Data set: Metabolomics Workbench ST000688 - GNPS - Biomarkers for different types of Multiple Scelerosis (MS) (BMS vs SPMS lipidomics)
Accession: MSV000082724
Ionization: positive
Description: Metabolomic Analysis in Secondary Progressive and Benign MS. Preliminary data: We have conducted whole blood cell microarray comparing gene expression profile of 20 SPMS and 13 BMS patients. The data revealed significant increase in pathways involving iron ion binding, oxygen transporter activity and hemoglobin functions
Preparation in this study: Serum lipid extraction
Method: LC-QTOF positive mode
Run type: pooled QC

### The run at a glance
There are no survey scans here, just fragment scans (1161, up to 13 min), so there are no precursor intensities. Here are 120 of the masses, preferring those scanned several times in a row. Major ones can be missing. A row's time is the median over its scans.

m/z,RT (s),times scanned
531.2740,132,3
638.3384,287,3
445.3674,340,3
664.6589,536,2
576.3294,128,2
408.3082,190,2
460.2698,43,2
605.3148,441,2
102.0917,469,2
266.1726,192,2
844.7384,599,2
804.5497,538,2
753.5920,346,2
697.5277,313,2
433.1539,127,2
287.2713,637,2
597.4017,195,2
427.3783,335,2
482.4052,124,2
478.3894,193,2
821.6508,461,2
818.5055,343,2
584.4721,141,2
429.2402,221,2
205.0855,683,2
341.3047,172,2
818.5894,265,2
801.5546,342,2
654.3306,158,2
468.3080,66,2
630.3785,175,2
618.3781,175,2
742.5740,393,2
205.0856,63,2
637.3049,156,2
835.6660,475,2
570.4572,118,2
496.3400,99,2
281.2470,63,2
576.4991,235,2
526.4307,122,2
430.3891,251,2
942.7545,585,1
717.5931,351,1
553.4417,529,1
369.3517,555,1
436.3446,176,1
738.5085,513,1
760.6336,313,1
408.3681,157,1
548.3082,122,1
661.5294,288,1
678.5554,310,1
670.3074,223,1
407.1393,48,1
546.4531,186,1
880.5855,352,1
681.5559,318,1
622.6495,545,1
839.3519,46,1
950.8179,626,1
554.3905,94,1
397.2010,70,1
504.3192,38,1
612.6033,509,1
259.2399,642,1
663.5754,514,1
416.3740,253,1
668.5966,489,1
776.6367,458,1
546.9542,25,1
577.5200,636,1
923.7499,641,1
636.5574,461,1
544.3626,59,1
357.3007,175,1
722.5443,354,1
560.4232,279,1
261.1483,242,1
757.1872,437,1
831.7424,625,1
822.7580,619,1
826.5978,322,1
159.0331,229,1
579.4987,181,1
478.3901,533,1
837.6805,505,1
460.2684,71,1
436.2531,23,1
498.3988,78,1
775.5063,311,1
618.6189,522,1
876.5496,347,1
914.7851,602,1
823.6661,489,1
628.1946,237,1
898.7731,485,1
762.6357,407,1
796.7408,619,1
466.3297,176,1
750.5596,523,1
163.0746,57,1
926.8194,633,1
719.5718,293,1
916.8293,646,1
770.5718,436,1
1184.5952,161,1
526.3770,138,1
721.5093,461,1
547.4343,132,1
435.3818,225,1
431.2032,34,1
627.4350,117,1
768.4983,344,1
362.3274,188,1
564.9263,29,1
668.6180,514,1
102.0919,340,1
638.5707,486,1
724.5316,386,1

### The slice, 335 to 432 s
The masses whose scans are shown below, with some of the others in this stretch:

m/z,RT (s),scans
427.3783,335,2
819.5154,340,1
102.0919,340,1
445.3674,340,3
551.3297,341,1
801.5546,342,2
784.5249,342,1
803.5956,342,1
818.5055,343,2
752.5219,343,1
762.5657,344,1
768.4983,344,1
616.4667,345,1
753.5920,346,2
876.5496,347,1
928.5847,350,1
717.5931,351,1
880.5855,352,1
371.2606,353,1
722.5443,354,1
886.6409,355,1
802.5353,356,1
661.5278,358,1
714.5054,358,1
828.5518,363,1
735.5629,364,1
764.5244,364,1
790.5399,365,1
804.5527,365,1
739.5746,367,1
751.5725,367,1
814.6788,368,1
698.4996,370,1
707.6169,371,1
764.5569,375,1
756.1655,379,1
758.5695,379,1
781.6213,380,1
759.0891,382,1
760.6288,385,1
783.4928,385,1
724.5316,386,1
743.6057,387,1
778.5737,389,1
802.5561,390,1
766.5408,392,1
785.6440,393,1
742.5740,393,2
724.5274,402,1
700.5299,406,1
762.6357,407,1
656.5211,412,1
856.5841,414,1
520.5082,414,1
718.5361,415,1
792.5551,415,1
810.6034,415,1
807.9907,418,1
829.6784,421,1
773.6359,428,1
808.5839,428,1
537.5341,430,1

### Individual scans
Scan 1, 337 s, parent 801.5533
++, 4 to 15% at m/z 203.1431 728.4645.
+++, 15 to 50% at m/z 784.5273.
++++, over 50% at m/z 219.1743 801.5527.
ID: Neutral losses: NH3 to 784.5273. [M+NH4]+ of C48H69N3O6; best candidate, uncertain: Irganox 3114, CC(C)(C)c1cc(Cn2c(=O)n(Cc3cc(C(C)(C)C)c(O)c(C(C)(C)C)c3)c(=O)n(Cc3cc(C(C)(C)C)c(O)c(C(C)(C)C)c3)c2=O)cc(C(C)(C)C)c1O. Estimated probability 0.66.
Candidates for C48H69N3O6 [M+NH4]+, with the chance of each: Irganox 3114, CC(C)(C)c1cc(Cn2c(=O)n(Cc3cc(C(C)(C)C)c(O)c(C(C)(C)C)c3)c(=O)n(Cc3cc(C(C)(C)C)c(O)c(C(C)(C)C)c3)c2=O)cc(C(C)(C)C)c1O, p=0.66; other, p=0.34

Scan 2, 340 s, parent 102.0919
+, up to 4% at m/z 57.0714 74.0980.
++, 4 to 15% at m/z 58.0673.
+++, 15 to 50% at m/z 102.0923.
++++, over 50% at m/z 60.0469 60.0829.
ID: Best ion formula, uncertain: C5H12NO+.

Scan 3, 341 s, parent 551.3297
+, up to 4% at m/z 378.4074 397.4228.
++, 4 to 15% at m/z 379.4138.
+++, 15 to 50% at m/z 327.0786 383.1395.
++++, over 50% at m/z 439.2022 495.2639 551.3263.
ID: Neutral losses: C4H8 to 495.2639. [M+H]+ of C34H47O4P; best candidate, uncertain: bis(2,4-ditert-butylphenyl) phenyl phosphate, CC(C)(C)c1ccc(OP(=O)(Oc2ccccc2)Oc2ccc(C(C)(C)C)cc2C(C)(C)C)c(C(C)(C)C)c1. Estimated probability 0.55. Class: Organic phosphoric acids and derivatives.
Candidates for C34H47O4P [M+H]+, with the chance of each: bis(2,4-ditert-butylphenyl) phenyl phosphate, CC(C)(C)c1ccc(OP(=O)(Oc2ccccc2)Oc2ccc(C(C)(C)C)cc2C(C)(C)C)c(C(C)(C)C)c1, p=0.55; other, p=0.45

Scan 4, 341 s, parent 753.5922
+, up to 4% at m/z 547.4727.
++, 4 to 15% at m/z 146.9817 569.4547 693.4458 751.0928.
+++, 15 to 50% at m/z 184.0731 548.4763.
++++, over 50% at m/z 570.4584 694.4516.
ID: Best ion formula, uncertain: C43H82N2O6P+.

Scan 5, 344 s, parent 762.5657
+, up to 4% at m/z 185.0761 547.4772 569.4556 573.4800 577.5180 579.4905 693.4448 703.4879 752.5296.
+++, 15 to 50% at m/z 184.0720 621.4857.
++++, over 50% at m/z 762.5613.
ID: Tentatively the lipid PS O-35:1 (C41H80NO9P, [M+H]+). Estimated probability 0.65.

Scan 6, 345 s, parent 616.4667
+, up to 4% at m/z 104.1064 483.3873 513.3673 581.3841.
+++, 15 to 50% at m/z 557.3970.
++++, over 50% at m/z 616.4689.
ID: Tentatively the lipid LPC O-24:0 (C32H68NO6P, [M+Na]+). This scan alone may not settle the call. Estimated probability 0.68.

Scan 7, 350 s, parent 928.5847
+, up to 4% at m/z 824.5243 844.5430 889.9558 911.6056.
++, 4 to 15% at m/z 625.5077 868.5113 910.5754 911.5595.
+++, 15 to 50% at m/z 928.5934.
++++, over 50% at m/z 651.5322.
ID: Neutral losses: NH3 to 911.5595. Tentatively the lipid PI 40:6 (C49H83O13P, [M+NH4]+). Estimated probability 0.57.

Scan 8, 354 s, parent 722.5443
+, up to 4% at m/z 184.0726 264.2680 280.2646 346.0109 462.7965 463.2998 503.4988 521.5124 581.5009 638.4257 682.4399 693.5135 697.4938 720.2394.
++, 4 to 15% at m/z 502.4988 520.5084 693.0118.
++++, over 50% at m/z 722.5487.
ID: Probably PC O-34:4, C42H78NO7P, as [M+H-H2O]+. This scan alone may not settle the call. Estimated probability 0.71.

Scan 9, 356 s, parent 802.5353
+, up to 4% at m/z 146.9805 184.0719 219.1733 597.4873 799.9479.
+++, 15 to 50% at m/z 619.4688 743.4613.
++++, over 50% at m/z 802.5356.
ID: Neutral losses: C3H9N to 743.4613. Probably PC 36:5, C44H78NO8P, as [M+Na]+. Estimated probability 0.86.

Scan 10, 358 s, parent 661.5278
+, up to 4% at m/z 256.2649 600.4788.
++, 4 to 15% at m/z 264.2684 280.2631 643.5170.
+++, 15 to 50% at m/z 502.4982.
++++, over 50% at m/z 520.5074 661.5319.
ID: Neutral losses: H2O to 643.5170, C2H8NO4P to 520.5074. Probably PE-Cer 34:1;O2, C36H73N2O6P, as [M+H]+. Estimated probability 0.73.

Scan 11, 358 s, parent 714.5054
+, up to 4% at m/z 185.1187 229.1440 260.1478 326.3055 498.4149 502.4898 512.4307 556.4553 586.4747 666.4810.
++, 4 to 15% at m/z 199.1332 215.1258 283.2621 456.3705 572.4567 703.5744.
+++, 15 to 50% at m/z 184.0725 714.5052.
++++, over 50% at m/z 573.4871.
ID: Neutral losses: C2H8NO4P to 573.4871. Best ion formula, uncertain: C39H73NO8P+. Estimated probability 0.80.

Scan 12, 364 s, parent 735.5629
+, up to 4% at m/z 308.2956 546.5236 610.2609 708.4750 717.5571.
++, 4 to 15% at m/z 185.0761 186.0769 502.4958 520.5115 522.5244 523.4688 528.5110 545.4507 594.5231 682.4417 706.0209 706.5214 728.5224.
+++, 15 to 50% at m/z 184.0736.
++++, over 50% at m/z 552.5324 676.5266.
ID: Tentative formulas, best first: C39H80N2O8P+, score 0.09.

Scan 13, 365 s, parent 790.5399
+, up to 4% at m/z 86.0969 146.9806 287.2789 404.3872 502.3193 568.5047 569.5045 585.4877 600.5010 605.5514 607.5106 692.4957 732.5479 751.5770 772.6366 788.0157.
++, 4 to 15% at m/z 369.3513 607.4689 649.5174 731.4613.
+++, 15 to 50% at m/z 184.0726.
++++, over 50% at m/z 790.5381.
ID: Neutral losses: C3H9N to 731.4613, C2H8NO4P to 649.5174.

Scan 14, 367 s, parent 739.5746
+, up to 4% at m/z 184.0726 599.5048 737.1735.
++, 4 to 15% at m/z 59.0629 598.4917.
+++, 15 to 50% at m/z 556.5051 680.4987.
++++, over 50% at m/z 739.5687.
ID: Neutral losses: C3H9N to 680.4987. Likely formula C40H81N2O6P ([M+Na]+, ion C40H81N2NaO6P+). Estimated probability 0.87.

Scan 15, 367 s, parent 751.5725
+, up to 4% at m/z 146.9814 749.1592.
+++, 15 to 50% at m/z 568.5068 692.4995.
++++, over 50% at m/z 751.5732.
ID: Neutral losses: C3H9N to 692.4995. Likely formula C41H81N2O6P ([M+Na]+, ion C41H81N2NaO6P+). Estimated probability 0.90. Class: Sphingolipids.

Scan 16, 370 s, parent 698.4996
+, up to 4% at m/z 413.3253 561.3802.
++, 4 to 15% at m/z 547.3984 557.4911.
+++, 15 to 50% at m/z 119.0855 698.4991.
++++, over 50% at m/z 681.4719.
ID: Neutral losses: NH3 to 681.4719. Best ion formula, uncertain: C42H68NO7+. Estimated probability 0.58.
Candidates for C42H64O7 [M+NH4]+, with the chance of each: CCCCCCCCCCCCCCCCCC(=O)OCC(O)C1OC(c2ccc(C)c(C)c2)OC2COC(c3ccc(C)c(C)c3)OC21, p=0.14; other, p=0.86

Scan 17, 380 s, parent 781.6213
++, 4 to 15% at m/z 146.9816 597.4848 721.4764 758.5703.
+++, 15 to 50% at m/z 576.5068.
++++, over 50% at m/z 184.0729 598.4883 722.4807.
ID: [M+H]+ of SM 40:4;O2, C45H85N2O6P.

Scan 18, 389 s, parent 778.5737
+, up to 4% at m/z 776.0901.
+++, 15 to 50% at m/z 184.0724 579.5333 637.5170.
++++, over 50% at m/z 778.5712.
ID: Best ion formula, uncertain: C45H81NO7P+. This scan alone may not settle the call. Estimated probability 0.72.

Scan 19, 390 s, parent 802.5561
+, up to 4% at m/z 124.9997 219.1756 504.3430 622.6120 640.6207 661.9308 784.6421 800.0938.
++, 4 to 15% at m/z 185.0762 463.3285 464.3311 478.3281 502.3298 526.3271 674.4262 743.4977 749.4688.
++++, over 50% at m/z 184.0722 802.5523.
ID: Best ion formula, uncertain: C43H81NO10P+.

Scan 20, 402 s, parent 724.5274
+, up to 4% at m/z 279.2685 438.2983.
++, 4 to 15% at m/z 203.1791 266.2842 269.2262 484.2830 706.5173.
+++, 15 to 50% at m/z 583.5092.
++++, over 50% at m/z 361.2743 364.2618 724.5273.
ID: Neutral losses: C2H8NO4P to 583.5092. Tentatively the lipid PE O-36:5 (C41H74NO7P, [M+H]+). Estimated probability 0.59.

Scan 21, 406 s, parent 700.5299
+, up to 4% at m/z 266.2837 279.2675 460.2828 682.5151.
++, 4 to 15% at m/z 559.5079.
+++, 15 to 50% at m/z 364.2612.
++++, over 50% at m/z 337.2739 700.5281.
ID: Neutral losses: C2H8NO4P to 559.5079. Tentatively the lipid PE O-34:3 (C39H74NO7P, [M+H]+). Estimated probability 0.58.

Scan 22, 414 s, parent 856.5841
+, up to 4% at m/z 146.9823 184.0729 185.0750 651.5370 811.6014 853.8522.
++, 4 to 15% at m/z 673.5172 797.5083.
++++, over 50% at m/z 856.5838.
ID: Neutral losses: C3H9N to 797.5083. Likely formula C48H84NO8P ([M+Na]+, ion C48H84NNaO8P+). Estimated probability 0.87.

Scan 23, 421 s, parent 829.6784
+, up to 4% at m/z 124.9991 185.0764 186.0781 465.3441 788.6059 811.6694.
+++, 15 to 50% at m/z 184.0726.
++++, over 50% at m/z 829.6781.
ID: Best ion formula, uncertain: C47H94N2O7P+. Estimated probability 0.64.

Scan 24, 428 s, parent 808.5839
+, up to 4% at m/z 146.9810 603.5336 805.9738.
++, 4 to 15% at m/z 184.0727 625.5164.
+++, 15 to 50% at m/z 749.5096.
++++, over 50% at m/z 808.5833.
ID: Neutral losses: C3H9N to 749.5096. Best ion formula, uncertain: C44H84NNaO8P+. Estimated probability 0.64.

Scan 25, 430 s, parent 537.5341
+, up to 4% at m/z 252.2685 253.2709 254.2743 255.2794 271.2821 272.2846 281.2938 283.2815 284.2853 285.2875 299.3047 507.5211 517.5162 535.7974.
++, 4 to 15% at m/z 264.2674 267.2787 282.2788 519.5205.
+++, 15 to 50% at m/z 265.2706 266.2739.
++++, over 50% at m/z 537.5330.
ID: Neutral losses: H2O to 519.5205. Best ion formula, uncertain: C34H69N2O2+.

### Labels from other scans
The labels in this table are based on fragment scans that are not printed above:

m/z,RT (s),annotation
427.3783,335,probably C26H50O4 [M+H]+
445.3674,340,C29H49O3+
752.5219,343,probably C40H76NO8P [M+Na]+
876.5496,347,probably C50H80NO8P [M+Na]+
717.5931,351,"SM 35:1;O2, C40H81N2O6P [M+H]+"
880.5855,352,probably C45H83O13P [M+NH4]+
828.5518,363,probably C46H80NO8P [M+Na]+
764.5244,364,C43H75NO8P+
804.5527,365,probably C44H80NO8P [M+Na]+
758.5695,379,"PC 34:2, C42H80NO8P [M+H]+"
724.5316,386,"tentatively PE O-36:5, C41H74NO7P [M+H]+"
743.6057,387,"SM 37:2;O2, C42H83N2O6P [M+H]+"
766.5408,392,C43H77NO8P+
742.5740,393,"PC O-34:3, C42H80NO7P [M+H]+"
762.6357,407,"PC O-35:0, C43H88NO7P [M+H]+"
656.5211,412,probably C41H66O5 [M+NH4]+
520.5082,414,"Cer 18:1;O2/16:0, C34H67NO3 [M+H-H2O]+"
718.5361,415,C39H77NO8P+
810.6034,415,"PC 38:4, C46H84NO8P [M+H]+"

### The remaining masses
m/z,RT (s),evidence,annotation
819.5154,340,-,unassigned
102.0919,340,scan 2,tentatively C5H12NO+
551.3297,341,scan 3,"tentatively bis(2,4-ditert-butylphenyl) phenyl phosphate, C34H47O4P [M+H]+, usually a lab contaminant"
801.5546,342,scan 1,"tentatively Irganox 3114, C48H69N3O6 [M+NH4]+, usually a lab contaminant"
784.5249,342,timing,"probably [M+H]+ of the molecule that gives 801.5546 (tentatively Irganox 3114), usually a lab contaminant"
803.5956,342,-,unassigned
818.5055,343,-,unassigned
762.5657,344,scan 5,"tentatively PS O-35:1, C41H80NO9P [M+H]+"
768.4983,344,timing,probably [M+K]+ of the molecule that gives 752.5219 (C40H76NO8P)
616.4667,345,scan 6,"tentatively LPC O-24:0, C32H68NO6P [M+Na]+"
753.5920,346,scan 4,tentatively C43H82N2O6P+
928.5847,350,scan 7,"tentatively PI 40:6, C49H83O13P [M+NH4]+"
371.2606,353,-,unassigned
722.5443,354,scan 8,"likely PC O-34:4, C42H78NO7P [M+H-H2O]+"
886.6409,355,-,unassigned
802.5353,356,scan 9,"likely PC 36:5, C44H78NO8P [M+Na]+"
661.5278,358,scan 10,"likely PE-Cer 34:1;O2, C36H73N2O6P [M+H]+"
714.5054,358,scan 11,tentatively C39H73NO8P+
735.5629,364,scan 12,unassigned
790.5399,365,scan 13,unassigned
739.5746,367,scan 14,probably C40H81N2O6P [M+Na]+
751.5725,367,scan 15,probably C41H81N2O6P [M+Na]+
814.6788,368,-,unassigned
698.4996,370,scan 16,tentatively C42H68NO7+
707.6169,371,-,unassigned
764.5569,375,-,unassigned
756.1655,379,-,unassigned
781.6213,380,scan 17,"likely SM 40:4;O2, C45H85N2O6P [M+H]+"
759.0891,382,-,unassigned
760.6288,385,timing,probably [M+NH4]+ of the molecule that gives 743.6057 (SM 37:2;O2)
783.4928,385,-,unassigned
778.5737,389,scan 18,tentatively C45H81NO7P+
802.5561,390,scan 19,tentatively C43H81NO10P+
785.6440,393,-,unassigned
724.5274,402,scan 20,"tentatively PE O-36:5, C41H74NO7P [M+H]+"
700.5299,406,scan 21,"tentatively PE O-34:3, C39H74NO7P [M+H]+"
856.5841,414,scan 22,probably C48H84NO8P [M+Na]+
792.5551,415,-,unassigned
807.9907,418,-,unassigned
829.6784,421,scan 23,tentatively C47H94N2O7P+
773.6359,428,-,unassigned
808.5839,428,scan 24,tentatively C44H84NNaO8P+
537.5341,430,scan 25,tentatively C34H69N2O2+

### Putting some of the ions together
- At 342 s, 2 masses probably come from one molecule, tentatively Irganox 3114 (C48H69N3O6), usually a lab contaminant: 801.5546 [M+NH4]+ and 784.5249 [M+H]+.
- At 343 s, 2 masses probably come from one molecule, C40H76NO8P: 752.5219 [M+Na]+ and 768.4983 [M+K]+.
- At 387 s, 2 masses probably come from one molecule, SM 37:2;O2 (C42H83N2O6P): 743.6057 [M+H]+ and 760.6288 [M+NH4]+.